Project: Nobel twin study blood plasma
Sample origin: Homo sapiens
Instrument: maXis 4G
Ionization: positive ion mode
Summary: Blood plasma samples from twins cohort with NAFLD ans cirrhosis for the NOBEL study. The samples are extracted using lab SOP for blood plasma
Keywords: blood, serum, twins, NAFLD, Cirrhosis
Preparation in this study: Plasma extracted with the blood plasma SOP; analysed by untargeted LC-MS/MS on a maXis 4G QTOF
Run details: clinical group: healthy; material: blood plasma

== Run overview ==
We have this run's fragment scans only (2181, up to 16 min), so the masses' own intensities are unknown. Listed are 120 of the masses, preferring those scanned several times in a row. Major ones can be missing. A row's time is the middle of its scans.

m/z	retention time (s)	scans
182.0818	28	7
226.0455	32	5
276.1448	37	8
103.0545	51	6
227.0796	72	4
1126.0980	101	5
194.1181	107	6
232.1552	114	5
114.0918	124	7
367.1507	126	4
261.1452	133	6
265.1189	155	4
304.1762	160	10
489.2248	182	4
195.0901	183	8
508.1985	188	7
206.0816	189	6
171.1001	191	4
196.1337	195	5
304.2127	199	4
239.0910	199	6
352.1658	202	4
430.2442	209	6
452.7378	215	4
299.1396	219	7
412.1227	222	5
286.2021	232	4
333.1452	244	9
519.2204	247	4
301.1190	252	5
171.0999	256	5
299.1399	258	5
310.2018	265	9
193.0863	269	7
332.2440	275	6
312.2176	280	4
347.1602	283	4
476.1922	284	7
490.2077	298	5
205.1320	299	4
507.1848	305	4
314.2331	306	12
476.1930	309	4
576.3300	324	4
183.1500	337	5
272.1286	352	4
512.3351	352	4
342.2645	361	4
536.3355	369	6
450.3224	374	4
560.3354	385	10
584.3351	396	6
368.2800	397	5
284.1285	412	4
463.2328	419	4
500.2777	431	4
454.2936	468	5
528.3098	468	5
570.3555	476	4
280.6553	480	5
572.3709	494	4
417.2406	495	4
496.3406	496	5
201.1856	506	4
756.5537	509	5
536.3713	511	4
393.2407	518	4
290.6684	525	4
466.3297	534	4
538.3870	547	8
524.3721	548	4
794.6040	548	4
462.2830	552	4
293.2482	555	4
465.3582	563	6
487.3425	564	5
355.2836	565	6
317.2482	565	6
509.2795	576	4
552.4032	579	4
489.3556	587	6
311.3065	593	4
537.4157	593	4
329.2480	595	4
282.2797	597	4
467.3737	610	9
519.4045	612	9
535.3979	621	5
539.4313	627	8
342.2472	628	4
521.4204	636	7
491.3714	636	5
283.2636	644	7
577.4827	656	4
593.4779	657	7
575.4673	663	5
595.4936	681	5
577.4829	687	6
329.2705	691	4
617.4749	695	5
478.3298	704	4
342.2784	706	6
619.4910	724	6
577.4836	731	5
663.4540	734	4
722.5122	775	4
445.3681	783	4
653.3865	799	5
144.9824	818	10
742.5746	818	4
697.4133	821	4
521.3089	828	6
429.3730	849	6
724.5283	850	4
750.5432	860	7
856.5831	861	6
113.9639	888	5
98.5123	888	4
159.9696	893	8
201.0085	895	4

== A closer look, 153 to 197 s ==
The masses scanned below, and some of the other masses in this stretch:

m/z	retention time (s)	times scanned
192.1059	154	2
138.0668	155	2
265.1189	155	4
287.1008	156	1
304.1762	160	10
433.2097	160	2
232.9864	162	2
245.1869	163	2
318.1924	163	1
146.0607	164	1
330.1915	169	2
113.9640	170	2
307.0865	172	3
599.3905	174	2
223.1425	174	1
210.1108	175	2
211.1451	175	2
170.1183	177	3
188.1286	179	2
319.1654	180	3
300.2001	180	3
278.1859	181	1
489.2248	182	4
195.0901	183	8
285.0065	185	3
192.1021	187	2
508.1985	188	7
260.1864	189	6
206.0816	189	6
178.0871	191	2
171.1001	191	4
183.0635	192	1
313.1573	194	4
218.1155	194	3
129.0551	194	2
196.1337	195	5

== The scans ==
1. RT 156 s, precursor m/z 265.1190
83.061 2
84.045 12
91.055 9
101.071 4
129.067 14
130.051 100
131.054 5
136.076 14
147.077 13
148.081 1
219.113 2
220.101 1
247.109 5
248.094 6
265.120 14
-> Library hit: Phenylacetylglutamine; C13H16N2O4; [M+H]+; N=C(O)CCC(N=C(O)Cc1ccccc1)C(=O)O.
Fragment ions:
  265.120 precursor
  247.109 C13H15N2O3+ loss of H2O
  219.113 C12H15N2O2+ loss of CH2O2
  147.077 C5H11N2O3+
  136.076 C8H10NO+ from *N=C(O)Cc1ccccc1
  130.051 C5H8NO3+ from *C(CCC(=N)O)C(=O)O
  129.067 C5H9N2O2+
  101.071 C4H9N2O+
  91.055 C7H7+ benzyl/tropylium
  84.045 C4H6NO+
  83.061 C4H7N2+

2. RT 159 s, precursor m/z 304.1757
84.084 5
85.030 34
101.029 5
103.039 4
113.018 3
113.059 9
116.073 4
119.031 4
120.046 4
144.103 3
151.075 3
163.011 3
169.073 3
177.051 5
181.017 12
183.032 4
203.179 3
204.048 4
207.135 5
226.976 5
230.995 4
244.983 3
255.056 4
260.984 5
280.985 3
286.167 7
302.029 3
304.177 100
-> Level 3: CAR 7:1;O2 | C14H25NO6 | [M+H]+.
Fragment ions:
  304.177 precursor
  286.167 C14H24NO5+ loss of H2O
  169.073 C8H11NO3+•
  144.103 C7H14NO2+
  103.039 C4H7O3+

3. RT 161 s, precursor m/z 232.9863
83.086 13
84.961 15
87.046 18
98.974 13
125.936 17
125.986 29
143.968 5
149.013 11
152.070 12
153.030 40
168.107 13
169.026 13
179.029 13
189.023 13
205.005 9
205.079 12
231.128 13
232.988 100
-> Precursor loses SO3 to 153.030. Low-mass fragments fit 153.030 C6H5N2O3+.

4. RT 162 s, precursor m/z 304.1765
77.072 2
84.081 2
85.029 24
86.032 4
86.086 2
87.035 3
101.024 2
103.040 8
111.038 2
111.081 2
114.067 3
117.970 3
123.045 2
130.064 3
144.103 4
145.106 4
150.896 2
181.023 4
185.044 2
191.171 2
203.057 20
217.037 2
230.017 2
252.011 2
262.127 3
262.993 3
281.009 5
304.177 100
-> CAR 7:1;O2, C14H25NO6, [M+H]+; acylcarnitine by its class-specific fragments.
Fragment ions:
  304.177 precursor
  144.103 C7H14NO2+
  123.045 C7H7O2+
  111.081 C7H11O+
  101.024 C4H5O3+
  85.029 C4H5O2+
  84.081 C5H10N+

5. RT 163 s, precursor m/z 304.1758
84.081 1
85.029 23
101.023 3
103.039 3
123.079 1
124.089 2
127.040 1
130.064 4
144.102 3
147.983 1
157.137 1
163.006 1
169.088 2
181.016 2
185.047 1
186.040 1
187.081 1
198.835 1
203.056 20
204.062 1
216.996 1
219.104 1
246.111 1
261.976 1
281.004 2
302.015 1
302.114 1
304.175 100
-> [M+H]+ of CAR 7:1;O2, C14H25NO6 (rule-based lipid annotation). The places of the oxygens and of any double bond are not determined.
Fragment ions:
  304.175 precursor
  203.056 C8H11O6+
  144.102 C7H14NO2+
  127.040 C6H7O3+
  103.039 C4H7O3+
  101.023 C4H5O3+
  85.029 C4H5O2+
  84.081 C5H10N+

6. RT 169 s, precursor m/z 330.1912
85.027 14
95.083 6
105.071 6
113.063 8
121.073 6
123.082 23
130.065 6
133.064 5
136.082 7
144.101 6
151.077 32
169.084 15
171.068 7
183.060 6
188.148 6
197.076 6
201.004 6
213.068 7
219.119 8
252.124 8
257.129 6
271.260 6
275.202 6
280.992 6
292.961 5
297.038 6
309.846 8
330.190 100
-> Lipid: CAR 9:2;O2 (C16H27NO6, [M+H]+).
Fragment ions:
  330.190 precursor
  252.124 C13H18NO4+
  171.068 C11H9NO+•
  130.065 C9H8N+
  105.071 C8H9+

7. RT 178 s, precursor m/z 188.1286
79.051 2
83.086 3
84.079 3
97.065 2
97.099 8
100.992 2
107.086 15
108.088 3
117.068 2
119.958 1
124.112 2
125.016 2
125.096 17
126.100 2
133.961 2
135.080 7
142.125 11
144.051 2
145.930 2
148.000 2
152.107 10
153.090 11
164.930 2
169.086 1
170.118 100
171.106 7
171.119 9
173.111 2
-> C9H18NO3+; most likely C9H17NO3 as [M+H]+. No structure assigned.
Possible structures for C9H17NO3 [M+H]+ (probability):
  9-amino-9-oxononanoic acid, NC(=O)CCCCCCCC(=O)O, p=32%
  8-amino-7-oxononanoic acid, CC(N)C(=O)CCCCCC(=O)O, p=7%
  8-amino-2-methyl-8-oxooctanoic acid, CC(CCCCCC(N)=O)C(=O)O, p=5%
  other, p=56%
Fragment ions:
  170.118 C9H16NO2+ loss of H2O
  152.107 C9H14NO+ loss of 2 H2O
  135.080 C9H11O+ loss of 2 H2O + NH3
  125.096 C8H13O+ loss of CH5NO2
  107.086 C8H11+

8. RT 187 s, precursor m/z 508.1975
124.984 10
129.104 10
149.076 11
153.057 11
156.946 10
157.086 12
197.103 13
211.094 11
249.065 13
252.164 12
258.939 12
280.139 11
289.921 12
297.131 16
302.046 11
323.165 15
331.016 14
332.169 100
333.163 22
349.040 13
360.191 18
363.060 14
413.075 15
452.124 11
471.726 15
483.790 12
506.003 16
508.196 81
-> Best ion formula, uncertain: C25H31FNO9+. This scan alone may not settle the call.

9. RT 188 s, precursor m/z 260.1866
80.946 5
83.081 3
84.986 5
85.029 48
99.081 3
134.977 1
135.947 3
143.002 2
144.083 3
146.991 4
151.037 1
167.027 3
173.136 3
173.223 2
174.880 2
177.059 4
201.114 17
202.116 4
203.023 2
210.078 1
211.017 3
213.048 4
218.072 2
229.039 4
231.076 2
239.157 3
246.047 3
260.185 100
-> Composition C13H26NO4+; not identified further.
Fragment ions:
  260.185 precursor
  99.081 C6H11O+
  85.029 C4H5O2+

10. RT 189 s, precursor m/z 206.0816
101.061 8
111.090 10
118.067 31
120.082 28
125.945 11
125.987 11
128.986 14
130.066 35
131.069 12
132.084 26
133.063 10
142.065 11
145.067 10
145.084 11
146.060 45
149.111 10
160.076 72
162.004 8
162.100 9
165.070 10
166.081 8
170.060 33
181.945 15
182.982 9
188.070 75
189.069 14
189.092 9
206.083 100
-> [M+H]+ of C11H11NO3; probably Indolelactic acid, O=C(O)C(O)Cc1c[nH]c2ccccc12 or a near isomer. Likely class: Indoles and derivatives.
Possible structures for C11H11NO3 [M+H]+ (probability):
  Indolelactic acid, O=C(O)C(O)Cc1c[nH]c2ccccc12, p=44%
  other, p=56%
Fragment ions:
  206.083 precursor
  188.070 C11H10NO2+ loss of H2O
  170.060 C11H8NO+ loss of 2 H2O
  160.076 C10H10NO+ loss of CH2O2
  146.060 C9H8NO+ loss of C2H4O2
  142.065 C10H8N+ loss of CH2O2 + H2O
  130.066 C9H8N+ loss of C2H4O3
  120.082 C8H10N+ loss of C3H2O3

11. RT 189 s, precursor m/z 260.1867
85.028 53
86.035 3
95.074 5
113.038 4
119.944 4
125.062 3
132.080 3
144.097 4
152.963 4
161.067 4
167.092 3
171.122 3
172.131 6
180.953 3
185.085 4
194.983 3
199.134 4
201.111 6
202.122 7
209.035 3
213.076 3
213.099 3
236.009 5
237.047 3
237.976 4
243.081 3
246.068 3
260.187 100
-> Composition C13H26NO4+; not identified further.
Fragment ions:
  260.187 precursor
  199.134 C11H19O3+ loss of C2H7NO
  113.038 C9H5+
  85.028 C4H5O2+

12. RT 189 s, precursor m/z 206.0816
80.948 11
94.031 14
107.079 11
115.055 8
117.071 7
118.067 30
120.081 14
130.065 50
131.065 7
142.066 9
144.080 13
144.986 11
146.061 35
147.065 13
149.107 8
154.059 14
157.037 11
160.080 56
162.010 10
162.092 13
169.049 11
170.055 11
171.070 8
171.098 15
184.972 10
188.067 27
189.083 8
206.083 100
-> C11H12NO3+; most likely C11H11NO3 as [M+H]+. No structure assigned.

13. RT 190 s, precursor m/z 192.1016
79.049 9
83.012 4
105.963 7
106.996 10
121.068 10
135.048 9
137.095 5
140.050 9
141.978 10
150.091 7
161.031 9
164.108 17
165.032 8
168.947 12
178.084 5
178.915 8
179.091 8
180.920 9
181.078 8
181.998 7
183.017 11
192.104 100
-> Precursor loses CO to 164.108, C2H2O to 150.091. Low-mass fragments fit 164.108 C10H14NO+.

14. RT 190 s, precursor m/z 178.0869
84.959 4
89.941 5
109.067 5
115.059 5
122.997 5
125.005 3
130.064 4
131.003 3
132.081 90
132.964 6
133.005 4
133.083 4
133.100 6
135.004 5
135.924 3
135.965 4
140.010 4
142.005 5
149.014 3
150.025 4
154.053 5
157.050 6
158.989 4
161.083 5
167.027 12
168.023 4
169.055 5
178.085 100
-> Precursor loses CH2O2 to 132.081. Low-mass fragments fit 132.081 C9H10N+. Tentative formulas, best first: C10H12NO2+, score 0.53. If right, neutral C10H11NO2, [M+H]+.

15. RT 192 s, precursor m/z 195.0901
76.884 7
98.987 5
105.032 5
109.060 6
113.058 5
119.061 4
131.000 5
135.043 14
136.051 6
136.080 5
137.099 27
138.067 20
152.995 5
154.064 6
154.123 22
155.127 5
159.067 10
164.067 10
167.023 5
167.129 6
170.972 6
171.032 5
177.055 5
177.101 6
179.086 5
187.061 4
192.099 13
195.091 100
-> Low-mass fragments fit 119.061 C7H7N2+.

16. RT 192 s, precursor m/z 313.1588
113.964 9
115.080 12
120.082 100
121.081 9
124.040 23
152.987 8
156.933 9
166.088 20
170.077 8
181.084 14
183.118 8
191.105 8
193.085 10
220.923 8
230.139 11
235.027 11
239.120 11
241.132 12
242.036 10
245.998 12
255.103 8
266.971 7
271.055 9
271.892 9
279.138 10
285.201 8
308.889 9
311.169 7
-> Low-mass fragments fit 124.040 C6H6NO2+, 120.082 C8H10N+.

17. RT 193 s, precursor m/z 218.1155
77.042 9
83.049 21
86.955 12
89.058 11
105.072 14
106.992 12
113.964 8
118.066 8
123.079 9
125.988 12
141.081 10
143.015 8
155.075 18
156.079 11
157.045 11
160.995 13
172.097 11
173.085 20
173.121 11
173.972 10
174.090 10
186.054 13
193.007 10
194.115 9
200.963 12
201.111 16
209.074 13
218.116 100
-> Composition C11H17NNaO2+; not identified further. Another ion of the same compound would help confirm this.

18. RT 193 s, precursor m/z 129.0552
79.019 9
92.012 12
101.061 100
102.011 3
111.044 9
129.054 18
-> Composition C6H9O3+; not identified further. This scan alone may not settle the call.
Possible structures for C6H8O3 [M+H]+ (probability):
  Furaneol, CC1=C(O)C(=O)C(C)O1, p=7%
  2,5-dioxabicyclo[4.1.0]heptane-7-carbaldehyde, O=CC1C2OCCOC12, p=3%
  other, p=90%
Fragment ions:
  129.054 precursor
  111.044 C6H7O2+ loss of H2O
  101.061 C5H9O2+ loss of CO

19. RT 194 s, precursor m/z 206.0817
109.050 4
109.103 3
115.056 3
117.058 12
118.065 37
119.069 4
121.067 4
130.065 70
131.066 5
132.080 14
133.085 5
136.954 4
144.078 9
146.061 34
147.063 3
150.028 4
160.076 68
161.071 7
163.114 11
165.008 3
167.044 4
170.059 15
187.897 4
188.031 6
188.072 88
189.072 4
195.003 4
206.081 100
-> C11H11NO3, seen as [M+H]+. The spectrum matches Indolelactic acid, O=C(O)C(O)Cc1c[nH]c2ccccc12 (MSI level 2).
Fragment ions:
  206.081 precursor
  188.072 C11H10NO2+ loss of H2O
  160.076 C10H10NO+ loss of CH2O2
  146.061 C9H8NO+ loss of C2H4O2
  130.065 C9H8N+ indolylmethyl (quinolinium)
  118.065 C8H8N+ from *c1c[nH]c2ccccc12
  117.058 C8H7N+•

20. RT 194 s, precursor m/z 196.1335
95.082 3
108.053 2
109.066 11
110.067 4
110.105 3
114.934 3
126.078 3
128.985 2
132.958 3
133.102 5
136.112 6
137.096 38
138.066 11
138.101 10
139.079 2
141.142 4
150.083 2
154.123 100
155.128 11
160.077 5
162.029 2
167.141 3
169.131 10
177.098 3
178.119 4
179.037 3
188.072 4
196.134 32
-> Composition C11H18NO2+; not identified further.
Fragment ions:
  196.134 precursor
  154.123 C9H16NO+ loss of C2H2O
  137.096 C9H13O+ loss of C2H5NO
  136.112 C9H14N+ loss of C2H4O2
  133.102 C10H13+ loss of CH5NO2

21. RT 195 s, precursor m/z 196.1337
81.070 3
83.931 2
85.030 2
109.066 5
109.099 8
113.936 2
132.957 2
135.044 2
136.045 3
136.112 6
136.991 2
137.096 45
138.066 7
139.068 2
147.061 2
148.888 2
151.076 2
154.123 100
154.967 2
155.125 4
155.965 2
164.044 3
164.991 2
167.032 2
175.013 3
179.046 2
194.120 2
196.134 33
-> Composition C11H18NO2+; not identified further.
Fragment ions:
  196.134 precursor
  154.123 C9H16NO+ loss of C2H2O
  137.096 C9H13O+ loss of C2H5NO
  136.112 C9H14N+ loss of C2H4O2
  109.066 C7H9O+ loss of C4H9NO

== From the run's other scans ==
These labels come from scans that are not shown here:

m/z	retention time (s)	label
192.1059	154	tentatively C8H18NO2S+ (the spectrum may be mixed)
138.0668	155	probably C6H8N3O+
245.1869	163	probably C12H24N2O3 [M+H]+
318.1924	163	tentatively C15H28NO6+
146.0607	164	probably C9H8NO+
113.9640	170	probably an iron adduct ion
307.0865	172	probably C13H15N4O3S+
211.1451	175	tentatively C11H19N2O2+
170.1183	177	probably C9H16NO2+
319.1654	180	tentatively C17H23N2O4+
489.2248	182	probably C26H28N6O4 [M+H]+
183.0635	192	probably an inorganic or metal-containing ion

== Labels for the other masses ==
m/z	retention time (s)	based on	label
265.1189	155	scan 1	putatively Phenylacetylglutamine, C13H16N2O4 [M+H]+
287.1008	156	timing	probably [M+Na]+ of the molecule that gives 265.1189 (putatively Phenylacetylglutamine)
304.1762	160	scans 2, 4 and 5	CAR 7:1;O2, C14H25NO6 [M+H]+
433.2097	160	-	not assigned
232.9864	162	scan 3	not assigned
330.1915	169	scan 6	CAR 9:2;O2, C16H27NO6 [M+H]+
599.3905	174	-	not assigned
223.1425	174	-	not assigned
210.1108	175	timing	probably [M+Na]+ of the molecule that gives 188.1286 (C9H17NO3)
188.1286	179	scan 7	probably C9H17NO3 [M+H]+
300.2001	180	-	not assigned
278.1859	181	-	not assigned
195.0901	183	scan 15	not assigned
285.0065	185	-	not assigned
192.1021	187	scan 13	not assigned
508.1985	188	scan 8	tentatively C25H31FNO9+
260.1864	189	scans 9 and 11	C13H26NO4+
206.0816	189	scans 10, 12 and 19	likely Indolelactic acid or an isomer, C11H11NO3 [M+H]+
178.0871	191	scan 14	not assigned
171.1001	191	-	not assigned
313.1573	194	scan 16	not assigned
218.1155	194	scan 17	probably C11H17NNaO2+
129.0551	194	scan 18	probably C6H9O3+
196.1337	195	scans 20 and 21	C11H18NO2+

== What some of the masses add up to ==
- At 155 s, 2 masses probably come from one molecule, putatively Phenylacetylglutamine (C13H16N2O4): 265.1189 [M+H]+ and 287.1008 [M+Na]+.
- At 179 s, 2 masses probably come from one molecule, C9H17NO3: 188.1286 [M+H]+ and 210.1108 [M+Na]+.